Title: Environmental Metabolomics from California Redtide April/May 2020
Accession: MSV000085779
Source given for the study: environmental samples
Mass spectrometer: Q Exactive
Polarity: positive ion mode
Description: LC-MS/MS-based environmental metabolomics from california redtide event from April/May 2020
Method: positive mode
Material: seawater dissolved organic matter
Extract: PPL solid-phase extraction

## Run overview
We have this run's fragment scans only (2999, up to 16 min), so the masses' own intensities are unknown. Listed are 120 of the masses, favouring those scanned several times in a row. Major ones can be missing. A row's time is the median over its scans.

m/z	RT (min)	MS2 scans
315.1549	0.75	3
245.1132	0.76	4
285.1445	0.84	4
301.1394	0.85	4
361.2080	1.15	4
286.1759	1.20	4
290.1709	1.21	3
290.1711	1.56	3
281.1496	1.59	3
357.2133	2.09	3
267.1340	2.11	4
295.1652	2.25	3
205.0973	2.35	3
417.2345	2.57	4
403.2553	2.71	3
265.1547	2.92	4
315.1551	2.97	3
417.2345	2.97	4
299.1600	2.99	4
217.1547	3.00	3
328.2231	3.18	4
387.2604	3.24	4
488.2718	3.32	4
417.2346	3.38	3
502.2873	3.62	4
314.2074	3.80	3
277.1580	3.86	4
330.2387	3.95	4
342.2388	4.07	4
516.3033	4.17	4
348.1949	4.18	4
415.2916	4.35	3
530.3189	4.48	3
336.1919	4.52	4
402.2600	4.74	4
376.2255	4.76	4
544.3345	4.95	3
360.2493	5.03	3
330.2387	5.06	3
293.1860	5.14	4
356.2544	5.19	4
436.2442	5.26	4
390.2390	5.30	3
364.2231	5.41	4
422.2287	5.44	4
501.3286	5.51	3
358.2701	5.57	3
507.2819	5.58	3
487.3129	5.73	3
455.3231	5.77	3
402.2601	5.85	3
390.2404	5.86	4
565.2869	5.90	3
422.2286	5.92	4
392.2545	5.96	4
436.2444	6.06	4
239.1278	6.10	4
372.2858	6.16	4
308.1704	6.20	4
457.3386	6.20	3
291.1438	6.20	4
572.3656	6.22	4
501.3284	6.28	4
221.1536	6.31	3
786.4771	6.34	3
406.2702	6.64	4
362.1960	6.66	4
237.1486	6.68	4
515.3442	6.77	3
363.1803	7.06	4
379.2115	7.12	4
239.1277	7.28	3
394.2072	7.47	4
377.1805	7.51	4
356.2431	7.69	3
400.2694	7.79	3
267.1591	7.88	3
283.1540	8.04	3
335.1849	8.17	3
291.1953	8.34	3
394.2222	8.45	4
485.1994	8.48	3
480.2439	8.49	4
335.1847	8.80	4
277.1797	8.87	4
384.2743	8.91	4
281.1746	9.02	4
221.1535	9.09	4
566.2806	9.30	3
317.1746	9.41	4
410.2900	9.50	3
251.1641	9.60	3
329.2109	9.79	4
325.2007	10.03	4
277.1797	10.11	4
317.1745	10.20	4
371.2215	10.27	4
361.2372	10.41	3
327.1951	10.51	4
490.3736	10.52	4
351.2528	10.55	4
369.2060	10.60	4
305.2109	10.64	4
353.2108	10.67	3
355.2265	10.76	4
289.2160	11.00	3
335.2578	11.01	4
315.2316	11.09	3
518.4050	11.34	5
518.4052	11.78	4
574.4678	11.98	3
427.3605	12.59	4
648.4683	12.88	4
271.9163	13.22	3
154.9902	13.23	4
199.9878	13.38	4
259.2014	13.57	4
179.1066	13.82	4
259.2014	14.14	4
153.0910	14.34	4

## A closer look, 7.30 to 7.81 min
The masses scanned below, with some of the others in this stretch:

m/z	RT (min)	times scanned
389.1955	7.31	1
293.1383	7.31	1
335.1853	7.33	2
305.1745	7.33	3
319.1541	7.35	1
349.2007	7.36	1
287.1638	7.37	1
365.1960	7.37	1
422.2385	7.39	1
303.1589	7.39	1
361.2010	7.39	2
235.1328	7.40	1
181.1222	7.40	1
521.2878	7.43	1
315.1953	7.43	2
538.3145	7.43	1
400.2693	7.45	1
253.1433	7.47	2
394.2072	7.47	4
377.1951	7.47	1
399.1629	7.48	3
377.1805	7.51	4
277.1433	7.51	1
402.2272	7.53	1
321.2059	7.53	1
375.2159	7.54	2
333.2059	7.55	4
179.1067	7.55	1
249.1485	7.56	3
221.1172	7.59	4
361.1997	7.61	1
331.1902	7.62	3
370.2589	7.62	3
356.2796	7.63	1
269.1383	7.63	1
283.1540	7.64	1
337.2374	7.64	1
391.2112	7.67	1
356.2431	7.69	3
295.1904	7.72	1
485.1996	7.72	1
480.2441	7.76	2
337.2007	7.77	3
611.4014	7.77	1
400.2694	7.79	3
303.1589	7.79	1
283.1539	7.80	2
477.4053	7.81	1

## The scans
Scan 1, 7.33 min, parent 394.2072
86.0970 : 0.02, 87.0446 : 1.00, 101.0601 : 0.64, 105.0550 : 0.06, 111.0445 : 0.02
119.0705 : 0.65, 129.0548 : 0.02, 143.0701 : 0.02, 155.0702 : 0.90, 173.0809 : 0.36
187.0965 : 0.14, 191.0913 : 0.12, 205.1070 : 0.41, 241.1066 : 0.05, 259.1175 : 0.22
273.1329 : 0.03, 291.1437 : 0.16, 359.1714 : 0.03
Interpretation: C17H32NO9+; most likely C17H28O9 as [M+NH4]+. No structure assigned.
Peak assignments: 291.1437 = C13H23O7+; 259.1175 = C12H19O6+; 205.1070 = C9H17O5+; 191.0913 = C8H15O5+; 187.0965 = C9H15O4+; 173.0809 = C8H13O4+; 155.0702 = C8H11O3+; 119.0705 = C5H11O3+; 105.0550 = C4H9O3+; 101.0601 = C5H9O2+; 87.0446 = C4H7O2+

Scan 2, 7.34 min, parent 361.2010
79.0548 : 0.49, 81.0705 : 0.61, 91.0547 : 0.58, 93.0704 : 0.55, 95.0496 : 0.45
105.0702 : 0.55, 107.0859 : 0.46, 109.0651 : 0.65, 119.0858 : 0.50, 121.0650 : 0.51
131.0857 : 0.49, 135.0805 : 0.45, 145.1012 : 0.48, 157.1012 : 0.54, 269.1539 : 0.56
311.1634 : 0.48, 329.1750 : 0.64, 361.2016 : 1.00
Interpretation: The ion is C21H29O5+.
Peak assignments: 361.2016 = precursor; 329.1750 = C20H25O4+; 269.1539 = C18H21O2+; 157.1012 = C12H13+; 145.1012 = C11H13+; 135.0805 = C9H11O+; 131.0857 = C10H11+; 121.0650 = C8H9O+; 119.0858 = C9H11+; 109.0651 = C7H9O+; 107.0859 = C8H11+; 105.0702 = C8H9+; 95.0496 = C6H7O+; 93.0704 = C7H9+; 91.0547 = C7H7+; 81.0705 = C6H9+; 79.0548 = C6H7+

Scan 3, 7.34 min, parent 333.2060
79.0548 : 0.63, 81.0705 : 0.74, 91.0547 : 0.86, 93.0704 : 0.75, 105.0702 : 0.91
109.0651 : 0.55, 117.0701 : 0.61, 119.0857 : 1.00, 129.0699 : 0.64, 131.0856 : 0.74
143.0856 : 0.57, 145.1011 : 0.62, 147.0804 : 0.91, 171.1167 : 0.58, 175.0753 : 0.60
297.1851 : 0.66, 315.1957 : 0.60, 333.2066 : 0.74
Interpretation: The ion is C20H29O4+.
Peak assignments: 333.2066 = precursor; 315.1957 = C20H27O3+; 297.1851 = C20H25O2+; 175.0753 = C11H11O2+; 171.1167 = C13H15+; 147.0804 = C10H11O+; 145.1011 = C11H13+; 143.0856 = C11H11+; 131.0856 = C10H11+; 129.0699 = C10H9+; 119.0857 = C9H11+; 117.0701 = C9H9+; 109.0651 = C7H9O+; 105.0702 = C8H9+; 93.0704 = C7H9+; 91.0547 = C7H7+; 81.0705 = C6H9+; 79.0548 = C6H7+

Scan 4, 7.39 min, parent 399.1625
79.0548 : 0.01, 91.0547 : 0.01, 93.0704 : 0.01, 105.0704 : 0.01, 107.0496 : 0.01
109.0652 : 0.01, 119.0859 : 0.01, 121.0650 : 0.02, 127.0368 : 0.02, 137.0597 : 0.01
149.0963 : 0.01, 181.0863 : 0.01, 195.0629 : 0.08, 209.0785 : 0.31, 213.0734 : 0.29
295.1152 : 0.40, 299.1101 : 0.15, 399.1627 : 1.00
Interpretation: Comes out with scan 1, and together they fit one molecule, C17H28O9, as [M+NH4]+ there and [M+Na]+ here. That would make the ion C17H28NaO9+.
Chance of each structure for C17H28O9 [M+Na]+: COC(=O)CC(C)OC(=O)CC(C)OC(=O)CC(C)OC(=O)CC(C)O (in silico): 15%; something else: 85%
Peak assignments: 399.1627 = precursor; 299.1101 = C12H20NaO7+; 295.1152 = C13H20NaO6+; 213.0734 = C8H14NaO5+; 209.0785 = C9H14NaO4+; 195.0629 = C8H12NaO4+; 127.0368 = C4H8NaO3+; 121.0650 = C8H9O+

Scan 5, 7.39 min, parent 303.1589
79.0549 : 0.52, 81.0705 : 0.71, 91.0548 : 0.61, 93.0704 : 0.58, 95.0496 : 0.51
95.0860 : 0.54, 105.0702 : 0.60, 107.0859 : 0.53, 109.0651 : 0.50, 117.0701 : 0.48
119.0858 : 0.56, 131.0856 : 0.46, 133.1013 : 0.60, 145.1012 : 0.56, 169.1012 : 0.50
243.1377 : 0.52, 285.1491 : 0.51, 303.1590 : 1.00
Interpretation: Precursor ion composition C18H23O4+; no structure assigned.
Peak assignments: 303.1590 = precursor; 285.1491 = C18H21O3+; 243.1377 = C16H19O2+; 169.1012 = C13H13+; 145.1012 = C11H13+; 133.1013 = C10H13+; 131.0856 = C10H11+; 119.0858 = C9H11+; 117.0701 = C9H9+; 109.0651 = C7H9O+; 107.0859 = C8H11+; 105.0702 = C8H9+; 95.0860 = C7H11+; 95.0496 = C6H7O+; 93.0704 = C7H9+; 91.0548 = C7H7+; 81.0705 = C6H9+; 79.0549 = C6H7+

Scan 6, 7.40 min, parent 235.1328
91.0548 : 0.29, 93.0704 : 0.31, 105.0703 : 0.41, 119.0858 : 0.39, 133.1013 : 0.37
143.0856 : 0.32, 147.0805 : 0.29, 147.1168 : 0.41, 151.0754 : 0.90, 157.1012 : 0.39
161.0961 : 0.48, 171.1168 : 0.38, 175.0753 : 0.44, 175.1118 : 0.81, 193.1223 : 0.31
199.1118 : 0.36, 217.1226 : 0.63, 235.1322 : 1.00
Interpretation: The ion is C14H19O3+.
Peak assignments: 235.1322 = precursor; 217.1226 = C14H17O2+; 199.1118 = C14H15O+; 193.1223 = C12H17O2+; 175.1118 = C12H15O+; 175.0753 = C11H11O2+; 171.1168 = C13H15+; 161.0961 = C11H13O+; 157.1012 = C12H13+; 151.0754 = C9H11O2+; 147.1168 = C11H15+; 147.0805 = C10H11O+; 143.0856 = C11H11+; 133.1013 = C10H13+; 119.0858 = C9H11+; 105.0703 = C8H9+; 93.0704 = C7H9+; 91.0548 = C7H7+

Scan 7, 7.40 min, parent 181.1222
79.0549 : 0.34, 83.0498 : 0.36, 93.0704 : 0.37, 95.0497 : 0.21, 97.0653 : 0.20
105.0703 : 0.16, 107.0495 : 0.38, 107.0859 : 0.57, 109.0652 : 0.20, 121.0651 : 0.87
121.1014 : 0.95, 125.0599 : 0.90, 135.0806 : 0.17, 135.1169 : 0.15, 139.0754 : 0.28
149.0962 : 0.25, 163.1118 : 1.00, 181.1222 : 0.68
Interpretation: The ion is C11H17O2+.
Peak assignments: 181.1222 = precursor; 163.1118 = C11H15O+; 149.0962 = C10H13O+; 139.0754 = C8H11O2+; 135.1169 = C10H15+; 135.0806 = C9H11O+; 125.0599 = C7H9O2+; 121.1014 = C9H13+; 121.0651 = C8H9O+; 109.0652 = C7H9O+; 107.0859 = C8H11+; 107.0495 = C7H7O+; 105.0703 = C8H9+; 97.0653 = C6H9O+; 95.0497 = C6H7O+; 93.0704 = C7H9+; 83.0498 = C5H7O+; 79.0549 = C6H7+

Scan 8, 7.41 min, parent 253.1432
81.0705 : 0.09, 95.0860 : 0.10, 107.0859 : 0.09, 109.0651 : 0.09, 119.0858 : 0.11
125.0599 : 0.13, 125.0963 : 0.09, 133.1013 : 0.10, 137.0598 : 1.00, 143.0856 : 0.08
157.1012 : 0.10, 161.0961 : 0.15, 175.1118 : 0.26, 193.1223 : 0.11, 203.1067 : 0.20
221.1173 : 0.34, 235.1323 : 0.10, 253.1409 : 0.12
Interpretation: The ion is C14H21O4+.
Peak assignments: 253.1409 = precursor; 235.1323 = C14H19O3+; 221.1173 = C13H17O3+; 203.1067 = C13H15O2+; 193.1223 = C12H17O2+; 175.1118 = C12H15O+; 161.0961 = C11H13O+; 157.1012 = C12H13+; 143.0856 = C11H11+; 137.0598 = C8H9O2+; 133.1013 = C10H13+; 125.0963 = C8H13O+; 125.0599 = C7H9O2+; 119.0858 = C9H11+; 109.0651 = C7H9O+; 107.0859 = C8H11+; 95.0860 = C7H11+; 81.0705 = C6H9+

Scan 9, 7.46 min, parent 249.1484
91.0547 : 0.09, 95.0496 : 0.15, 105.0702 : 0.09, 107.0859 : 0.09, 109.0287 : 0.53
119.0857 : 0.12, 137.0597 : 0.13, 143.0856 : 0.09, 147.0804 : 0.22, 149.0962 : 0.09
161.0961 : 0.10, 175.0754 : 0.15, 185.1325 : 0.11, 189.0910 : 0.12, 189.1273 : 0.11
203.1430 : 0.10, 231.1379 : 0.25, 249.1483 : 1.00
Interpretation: C15H21O3+; most likely C15H20O3 as [M+H]+. No structure assigned.
Peak assignments: 249.1483 = precursor; 231.1379 = C15H19O2+; 203.1430 = C14H19O+; 189.1273 = C13H17O+; 189.0910 = C12H13O2+; 185.1325 = C14H17+; 175.0754 = C11H11O2+; 161.0961 = C11H13O+; 149.0962 = C10H13O+; 147.0804 = C10H11O+; 143.0856 = C11H11+; 137.0597 = C8H9O2+; 119.0857 = C9H11+; 109.0287 = C6H5O2+; 107.0859 = C8H11+; 105.0702 = C8H9+; 95.0496 = C6H7O+; 91.0547 = C7H7+

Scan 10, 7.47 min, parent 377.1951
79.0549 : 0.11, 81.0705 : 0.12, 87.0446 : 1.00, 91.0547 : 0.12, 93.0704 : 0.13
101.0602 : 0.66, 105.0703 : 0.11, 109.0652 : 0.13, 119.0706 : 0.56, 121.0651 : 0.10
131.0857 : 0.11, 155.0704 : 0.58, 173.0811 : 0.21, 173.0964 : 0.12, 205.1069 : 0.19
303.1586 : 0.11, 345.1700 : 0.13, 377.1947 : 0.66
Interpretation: Best ion formula, uncertain: C21H29O6+.
Peak assignments: 377.1947 = precursor; 345.1700 = C20H25O5+; 303.1586 = C18H23O4+; 205.1069 = C9H17O5+; 173.0964 = C12H13O+; 173.0811 = C8H13O4+; 155.0704 = C8H11O3+; 131.0857 = C10H11+; 121.0651 = C8H9O+; 119.0706 = C5H11O3+; 109.0652 = C7H9O+; 105.0703 = C8H9+; 101.0602 = C5H9O2+; 93.0704 = C7H9+; 91.0547 = C7H7+; 87.0446 = C4H7O2+; 81.0705 = C6H9+; 79.0549 = C6H7+

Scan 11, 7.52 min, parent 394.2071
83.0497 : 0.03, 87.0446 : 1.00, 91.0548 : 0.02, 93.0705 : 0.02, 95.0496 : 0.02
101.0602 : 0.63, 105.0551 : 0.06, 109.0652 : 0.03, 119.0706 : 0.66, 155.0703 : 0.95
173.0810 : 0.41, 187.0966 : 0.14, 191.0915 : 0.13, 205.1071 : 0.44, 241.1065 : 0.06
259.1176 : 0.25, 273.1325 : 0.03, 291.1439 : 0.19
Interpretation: C17H32NO9+; most likely C17H28O9 as [M+NH4]+. No structure assigned.
Peak assignments: 291.1439 = C13H23O7+; 259.1176 = C12H19O6+; 205.1071 = C9H17O5+; 191.0915 = C8H15O5+; 187.0966 = C9H15O4+; 173.0810 = C8H13O4+; 155.0703 = C8H11O3+; 119.0706 = C5H11O3+; 105.0551 = C4H9O3+; 101.0602 = C5H9O2+; 87.0446 = C4H7O2+

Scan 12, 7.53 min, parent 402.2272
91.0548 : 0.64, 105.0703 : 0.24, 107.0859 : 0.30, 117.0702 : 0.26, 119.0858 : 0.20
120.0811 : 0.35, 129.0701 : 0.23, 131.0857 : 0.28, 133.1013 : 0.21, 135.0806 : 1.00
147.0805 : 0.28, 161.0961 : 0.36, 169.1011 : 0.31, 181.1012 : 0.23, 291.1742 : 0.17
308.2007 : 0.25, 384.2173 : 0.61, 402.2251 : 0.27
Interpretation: The ion is C23H32NO5+.
Peak assignments: 402.2251 = precursor; 384.2173 = C23H30NO4+; 308.2007 = C21H26NO+; 291.1742 = C21H23O+; 181.1012 = C14H13+; 169.1011 = C13H13+; 161.0961 = C11H13O+; 147.0805 = C10H11O+; 135.0806 = C9H11O+; 133.1013 = C10H13+; 131.0857 = C10H11+; 129.0701 = C10H9+; 120.0811 = C8H10N+; 119.0858 = C9H11+; 117.0702 = C9H9+; 107.0859 = C8H11+; 105.0703 = C8H9+; 91.0548 = C7H7+

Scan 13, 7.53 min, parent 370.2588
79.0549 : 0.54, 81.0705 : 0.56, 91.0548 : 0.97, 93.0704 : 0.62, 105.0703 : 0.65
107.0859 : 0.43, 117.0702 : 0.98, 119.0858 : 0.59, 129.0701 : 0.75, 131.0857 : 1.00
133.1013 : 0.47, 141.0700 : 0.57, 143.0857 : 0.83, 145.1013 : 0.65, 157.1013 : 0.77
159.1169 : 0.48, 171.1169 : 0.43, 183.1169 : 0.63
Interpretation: C20H36NO5+; most likely C20H32O5 as [M+NH4]+. No structure assigned.
Peak assignments: 183.1169 = C14H15+; 171.1169 = C13H15+; 159.1169 = C12H15+; 157.1013 = C12H13+; 145.1013 = C11H13+; 143.0857 = C11H11+; 141.0700 = C11H9+; 133.1013 = C10H13+; 131.0857 = C10H11+; 129.0701 = C10H9+; 119.0858 = C9H11+; 117.0702 = C9H9+; 107.0859 = C8H11+; 105.0703 = C8H9+; 93.0704 = C7H9+; 91.0548 = C7H7+; 81.0705 = C6H9+; 79.0549 = C6H7+

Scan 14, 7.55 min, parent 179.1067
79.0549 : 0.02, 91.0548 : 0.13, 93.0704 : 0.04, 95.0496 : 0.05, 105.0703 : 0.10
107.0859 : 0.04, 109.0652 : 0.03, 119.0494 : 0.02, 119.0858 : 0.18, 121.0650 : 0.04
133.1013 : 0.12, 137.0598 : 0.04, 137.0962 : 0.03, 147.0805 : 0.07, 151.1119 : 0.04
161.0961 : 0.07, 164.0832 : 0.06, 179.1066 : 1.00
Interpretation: C11H15O2+; most likely C11H14O2 as [M+H]+. No structure assigned.
Chance of each structure: Loliolide, CC1(C)CC(O)CC2(C)OC(=O)C=C12 as [M+H-H2O]+: 19%; 4a,7-dimethyl-6,8a-dihydro-5H-chromen-2-one, CC1=CC2OC(=O)C=CC2(C)CC1 as [M+H]+: 4%; something else: 77%
Peak assignments: 179.1066 = precursor; 164.0832 = C10H12O2+•; 161.0961 = C11H13O+; 151.1119 = C10H15O+; 147.0805 = C10H11O+; 137.0962 = C9H13O+; 137.0598 = C8H9O2+; 133.1013 = C10H13+; 121.0650 = C8H9O+; 119.0858 = C9H11+; 119.0494 = C8H7O+; 109.0652 = C7H9O+; 107.0859 = C8H11+; 105.0703 = C8H9+; 95.0496 = C6H7O+; 93.0704 = C7H9+; 91.0548 = C7H7+; 79.0549 = C6H7+

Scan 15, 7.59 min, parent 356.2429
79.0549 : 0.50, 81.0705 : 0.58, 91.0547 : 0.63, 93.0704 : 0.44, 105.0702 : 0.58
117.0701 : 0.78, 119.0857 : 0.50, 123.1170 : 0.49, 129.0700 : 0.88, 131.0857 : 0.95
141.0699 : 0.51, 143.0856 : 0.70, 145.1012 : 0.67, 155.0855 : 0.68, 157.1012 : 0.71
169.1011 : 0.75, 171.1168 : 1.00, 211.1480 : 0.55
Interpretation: The ion is C19H34NO5+.
Peak assignments: 211.1480 = C16H19+; 171.1168 = C13H15+; 169.1011 = C13H13+; 157.1012 = C12H13+; 155.0855 = C12H11+; 145.1012 = C11H13+; 143.0856 = C11H11+; 141.0699 = C11H9+; 131.0857 = C10H11+; 129.0700 = C10H9+; 123.1170 = C9H15+; 119.0857 = C9H11+; 117.0701 = C9H9+; 105.0702 = C8H9+; 93.0704 = C7H9+; 91.0547 = C7H7+; 81.0705 = C6H9+; 79.0549 = C6H7+

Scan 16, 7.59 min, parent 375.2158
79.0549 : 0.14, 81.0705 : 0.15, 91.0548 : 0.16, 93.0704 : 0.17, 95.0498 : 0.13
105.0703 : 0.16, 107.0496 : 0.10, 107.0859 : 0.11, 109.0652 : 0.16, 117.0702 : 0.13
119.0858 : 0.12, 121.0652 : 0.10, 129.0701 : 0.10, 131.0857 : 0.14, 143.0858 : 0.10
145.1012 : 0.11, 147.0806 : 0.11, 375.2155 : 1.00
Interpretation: The ion is C22H31O5+.
Peak assignments: 375.2155 = precursor; 147.0806 = C10H11O+; 145.1012 = C11H13+; 143.0858 = C11H11+; 131.0857 = C10H11+; 129.0701 = C10H9+; 121.0652 = C8H9O+; 119.0858 = C9H11+; 117.0702 = C9H9+; 109.0652 = C7H9O+; 107.0859 = C8H11+; 107.0496 = C7H7O+; 105.0703 = C8H9+; 95.0498 = C6H7O+; 93.0704 = C7H9+; 91.0548 = C7H7+; 81.0705 = C6H9+; 79.0549 = C6H7+

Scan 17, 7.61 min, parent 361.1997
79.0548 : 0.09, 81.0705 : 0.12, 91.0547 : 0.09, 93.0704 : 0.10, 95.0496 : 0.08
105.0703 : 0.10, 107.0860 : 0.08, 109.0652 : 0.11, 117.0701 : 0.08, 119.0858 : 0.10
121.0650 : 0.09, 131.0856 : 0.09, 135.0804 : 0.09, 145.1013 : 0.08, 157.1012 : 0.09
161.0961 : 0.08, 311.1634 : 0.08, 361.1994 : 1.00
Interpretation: The ion is C21H29O5+.
Peak assignments: 361.1994 = precursor; 161.0961 = C11H13O+; 157.1012 = C12H13+; 145.1013 = C11H13+; 135.0804 = C9H11O+; 131.0856 = C10H11+; 121.0650 = C8H9O+; 119.0858 = C9H11+; 117.0701 = C9H9+; 109.0652 = C7H9O+; 107.0860 = C8H11+; 105.0703 = C8H9+; 95.0496 = C6H7O+; 93.0704 = C7H9+; 91.0547 = C7H7+; 81.0705 = C6H9+; 79.0548 = C6H7+

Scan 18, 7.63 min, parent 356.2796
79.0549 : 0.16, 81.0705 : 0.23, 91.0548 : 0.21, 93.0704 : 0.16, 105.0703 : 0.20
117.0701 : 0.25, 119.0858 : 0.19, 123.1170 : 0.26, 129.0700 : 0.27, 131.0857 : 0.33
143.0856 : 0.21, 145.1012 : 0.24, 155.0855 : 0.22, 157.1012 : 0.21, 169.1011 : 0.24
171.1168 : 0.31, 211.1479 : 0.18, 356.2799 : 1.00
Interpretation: Best ion formula, uncertain: C20H38NO4+.
Peak assignments: 356.2799 = precursor; 171.1168 = C13H15+; 169.1011 = C13H13+; 157.1012 = C12H13+; 155.0855 = C12H11+; 145.1012 = C11H13+; 143.0856 = C11H11+; 131.0857 = C10H11+; 129.0700 = C10H9+; 123.1170 = C9H15+; 119.0858 = C9H11+; 117.0701 = C9H9+; 105.0703 = C8H9+; 93.0704 = C7H9+; 91.0548 = C7H7+; 81.0705 = C6H9+; 79.0549 = C6H7+

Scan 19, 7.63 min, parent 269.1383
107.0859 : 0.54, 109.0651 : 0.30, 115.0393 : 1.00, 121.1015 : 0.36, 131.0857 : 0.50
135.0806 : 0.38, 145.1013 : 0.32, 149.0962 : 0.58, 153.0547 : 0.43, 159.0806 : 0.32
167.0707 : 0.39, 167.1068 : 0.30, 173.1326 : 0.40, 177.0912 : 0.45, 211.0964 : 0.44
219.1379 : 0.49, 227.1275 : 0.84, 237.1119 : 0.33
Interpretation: The ion is C14H21O5+.
Peak assignments: 237.1119 = C13H17O4+; 227.1275 = C12H19O4+; 211.0964 = C11H15O4+; 177.0912 = C11H13O2+; 173.1326 = C13H17+; 167.1068 = C10H15O2+; 167.0707 = C9H11O3+; 159.0806 = C11H11O+; 153.0547 = C8H9O3+; 149.0962 = C10H13O+; 145.1013 = C11H13+; 135.0806 = C9H11O+; 131.0857 = C10H11+; 121.1015 = C9H13+; 115.0393 = C5H7O3+; 109.0651 = C7H9O+; 107.0859 = C8H11+

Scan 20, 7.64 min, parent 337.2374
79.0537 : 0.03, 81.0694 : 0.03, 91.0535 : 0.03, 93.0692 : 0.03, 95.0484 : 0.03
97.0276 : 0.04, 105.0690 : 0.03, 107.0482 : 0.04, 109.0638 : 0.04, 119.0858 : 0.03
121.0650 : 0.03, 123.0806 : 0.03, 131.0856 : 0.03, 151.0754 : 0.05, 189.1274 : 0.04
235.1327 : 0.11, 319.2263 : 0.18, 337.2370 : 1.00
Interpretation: The ion is C20H33O4+.
Peak assignments: 337.2370 = precursor; 319.2263 = C20H31O3+; 235.1327 = C14H19O3+; 189.1274 = C13H17O+; 151.0754 = C9H11O2+; 131.0856 = C10H11+; 123.0806 = C8H11O+; 121.0650 = C8H9O+; 119.0858 = C9H11+; 97.0276 = C5H5O2+; 95.0484 = C6H7O+; 93.0692 = C7H9+; 91.0535 = C7H7+; 81.0694 = C6H9+; 79.0537 = C6H7+

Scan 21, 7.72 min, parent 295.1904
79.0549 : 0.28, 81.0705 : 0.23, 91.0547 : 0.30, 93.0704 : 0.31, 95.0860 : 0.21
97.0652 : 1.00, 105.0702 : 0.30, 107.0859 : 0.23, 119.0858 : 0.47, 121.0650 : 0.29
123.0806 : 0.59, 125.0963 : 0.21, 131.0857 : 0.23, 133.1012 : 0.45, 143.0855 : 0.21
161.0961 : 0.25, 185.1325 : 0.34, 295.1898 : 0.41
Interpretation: C17H27O4+; most likely C17H26O4 as [M+H]+. No structure assigned.
Peak assignments: 295.1898 = precursor; 185.1325 = C14H17+; 161.0961 = C11H13O+; 143.0855 = C11H11+; 133.1012 = C10H13+; 131.0857 = C10H11+; 125.0963 = C8H13O+; 123.0806 = C8H11O+; 121.0650 = C8H9O+; 119.0858 = C9H11+; 107.0859 = C8H11+; 105.0702 = C8H9+; 97.0652 = C6H9O+; 95.0860 = C7H11+; 93.0704 = C7H9+; 91.0547 = C7H7+; 81.0705 = C6H9+; 79.0549 = C6H7+

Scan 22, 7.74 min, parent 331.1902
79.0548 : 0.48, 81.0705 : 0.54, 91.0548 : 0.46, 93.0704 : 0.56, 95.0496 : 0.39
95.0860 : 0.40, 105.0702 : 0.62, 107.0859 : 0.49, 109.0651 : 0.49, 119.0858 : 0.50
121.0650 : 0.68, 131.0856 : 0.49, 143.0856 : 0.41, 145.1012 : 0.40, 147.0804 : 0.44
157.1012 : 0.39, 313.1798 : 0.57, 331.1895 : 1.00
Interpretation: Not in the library, but it fragments like Canrenoic acid (CC12CCC(=O)C=C1C=CC1C2CCC2(C)C1CCC2(O)CCC(=O)O) offset by -28.0313 = -C2H4. (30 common, 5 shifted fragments) Formula C20H26O4, [M+H]+. The link is tentative.
Peak assignments: 331.1895 = precursor; 157.1012 = C12H13+; 147.0804 = C10H11O+; 145.1012 = C11H13+; 143.0856 = C11H11+; 131.0856 = C10H11+; 121.0650 = C8H9O+; 119.0858 = C9H11+; 109.0651 = C7H9O+; 107.0859 = C8H11+; 105.0702 = C8H9+; 95.0860 = C7H11+; 95.0496 = C6H7O+; 93.0704 = C7H9+; 91.0548 = C7H7+; 81.0705 = C6H9+; 79.0548 = C6H7+

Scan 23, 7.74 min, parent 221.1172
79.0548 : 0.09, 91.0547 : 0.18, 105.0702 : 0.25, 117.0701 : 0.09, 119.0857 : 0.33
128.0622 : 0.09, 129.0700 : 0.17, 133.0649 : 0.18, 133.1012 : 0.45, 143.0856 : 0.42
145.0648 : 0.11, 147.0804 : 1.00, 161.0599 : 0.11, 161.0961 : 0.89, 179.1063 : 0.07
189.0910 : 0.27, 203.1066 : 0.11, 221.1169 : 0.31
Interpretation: The ion is C13H17O3+.
Peak assignments: 221.1169 = precursor; 203.1066 = C13H15O2+; 189.0910 = C12H13O2+; 179.1063 = C11H15O2+; 161.0961 = C11H13O+; 161.0599 = C10H9O2+; 147.0804 = C10H11O+; 145.0648 = C10H9O+; 143.0856 = C11H11+; 133.1012 = C10H13+; 133.0649 = C9H9O+; 129.0700 = C10H9+; 119.0857 = C9H11+; 117.0701 = C9H9+; 105.0702 = C8H9+; 91.0547 = C7H7+; 79.0548 = C6H7+

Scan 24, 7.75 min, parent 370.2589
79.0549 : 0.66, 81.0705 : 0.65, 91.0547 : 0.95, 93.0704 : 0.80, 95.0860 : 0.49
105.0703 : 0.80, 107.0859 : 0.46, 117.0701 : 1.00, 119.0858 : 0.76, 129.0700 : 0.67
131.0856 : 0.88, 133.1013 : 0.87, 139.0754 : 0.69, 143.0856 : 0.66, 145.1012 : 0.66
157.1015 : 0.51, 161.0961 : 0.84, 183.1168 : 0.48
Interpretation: The ion is C20H36NO5+.
Peak assignments: 183.1168 = C14H15+; 161.0961 = C11H13O+; 157.1015 = C12H13+; 145.1012 = C11H13+; 143.0856 = C11H11+; 139.0754 = C8H11O2+; 133.1013 = C10H13+; 131.0856 = C10H11+; 129.0700 = C10H9+; 119.0858 = C9H11+; 117.0701 = C9H9+; 107.0859 = C8H11+; 105.0703 = C8H9+; 95.0860 = C7H11+; 93.0704 = C7H9+; 91.0547 = C7H7+; 81.0705 = C6H9+; 79.0549 = C6H7+

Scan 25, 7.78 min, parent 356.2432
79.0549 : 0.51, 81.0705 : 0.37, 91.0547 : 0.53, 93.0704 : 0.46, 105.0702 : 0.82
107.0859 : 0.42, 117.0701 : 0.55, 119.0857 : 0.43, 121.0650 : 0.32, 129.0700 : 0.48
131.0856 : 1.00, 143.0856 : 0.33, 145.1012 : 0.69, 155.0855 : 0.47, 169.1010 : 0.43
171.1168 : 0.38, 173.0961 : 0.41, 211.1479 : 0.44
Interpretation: The ion is C19H34NO5+.
Peak assignments: 211.1479 = C16H19+; 173.0961 = C12H13O+; 171.1168 = C13H15+; 169.1010 = C13H13+; 155.0855 = C12H11+; 145.1012 = C11H13+; 143.0856 = C11H11+; 131.0856 = C10H11+; 129.0700 = C10H9+; 121.0650 = C8H9O+; 119.0857 = C9H11+; 117.0701 = C9H9+; 107.0859 = C8H11+; 105.0702 = C8H9+; 93.0704 = C7H9+; 91.0547 = C7H7+; 81.0705 = C6H9+; 79.0549 = C6H7+

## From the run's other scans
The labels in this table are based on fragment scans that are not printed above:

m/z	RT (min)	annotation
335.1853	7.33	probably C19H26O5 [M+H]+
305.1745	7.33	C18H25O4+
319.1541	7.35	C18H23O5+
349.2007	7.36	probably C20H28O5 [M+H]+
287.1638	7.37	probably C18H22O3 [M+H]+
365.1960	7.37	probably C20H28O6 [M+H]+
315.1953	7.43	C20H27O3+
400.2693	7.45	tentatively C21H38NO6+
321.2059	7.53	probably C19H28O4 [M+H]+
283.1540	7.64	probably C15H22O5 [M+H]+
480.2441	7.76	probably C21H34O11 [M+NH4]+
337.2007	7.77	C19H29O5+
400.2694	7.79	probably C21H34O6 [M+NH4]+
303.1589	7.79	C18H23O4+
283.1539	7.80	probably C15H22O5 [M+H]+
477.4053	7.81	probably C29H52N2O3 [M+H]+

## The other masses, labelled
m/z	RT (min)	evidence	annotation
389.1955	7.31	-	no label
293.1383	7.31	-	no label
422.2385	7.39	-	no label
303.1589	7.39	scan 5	C18H23O4+
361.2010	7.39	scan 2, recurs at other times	C21H29O5+ (perhaps background, or a peak's tail)
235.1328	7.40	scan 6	C14H19O3+
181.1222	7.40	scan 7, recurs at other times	C11H17O2+ (perhaps background, or a peak's tail)
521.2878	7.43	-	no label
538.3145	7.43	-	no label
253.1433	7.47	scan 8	C14H21O4+
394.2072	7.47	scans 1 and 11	probably C17H28O9 [M+NH4]+
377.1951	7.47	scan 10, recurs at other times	tentatively C21H29O6+ (perhaps background, or a peak's tail)
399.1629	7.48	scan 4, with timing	probably [M+Na]+ of the molecule that gives 394.2072 (C17H28O9)
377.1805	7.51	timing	probably [M+H]+ of the molecule that gives 394.2072 (C17H28O9)
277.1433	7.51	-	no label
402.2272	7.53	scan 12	C23H32NO5+
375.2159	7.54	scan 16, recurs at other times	C22H31O5+ (perhaps background, or a peak's tail)
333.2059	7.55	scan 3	C20H29O4+
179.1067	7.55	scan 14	probably C11H14O2 [M+H]+
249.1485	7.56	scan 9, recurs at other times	probably C15H20O3 [M+H]+ (perhaps background, or a peak's tail)
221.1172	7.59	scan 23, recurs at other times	C13H17O3+ (perhaps background, or a peak's tail)
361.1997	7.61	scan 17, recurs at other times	C21H29O5+ (perhaps background, or a peak's tail)
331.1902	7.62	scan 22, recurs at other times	probably C20H26O4 [M+H]+ (perhaps background, or a peak's tail)
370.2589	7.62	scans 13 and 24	probably C20H32O5 [M+NH4]+
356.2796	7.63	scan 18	tentatively C20H38NO4+
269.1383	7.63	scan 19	C14H21O5+
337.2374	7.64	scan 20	C20H33O4+
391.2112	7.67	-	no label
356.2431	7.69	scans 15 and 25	C19H34NO5+
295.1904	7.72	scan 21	probably C17H26O4 [M+H]+
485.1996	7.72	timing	probably [M+Na]+ of the molecule that gives 480.2441 (C21H34O11)
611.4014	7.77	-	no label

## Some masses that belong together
- At 7.47 min, 3 masses probably come from one molecule, C17H28O9: 394.2072 [M+NH4]+, 377.1805 [M+H]+ and 399.1629 [M+Na]+.
- At 7.76 min, 2 masses probably come from one molecule, C21H34O11: 480.2441 [M+NH4]+ and 485.1996 [M+Na]+.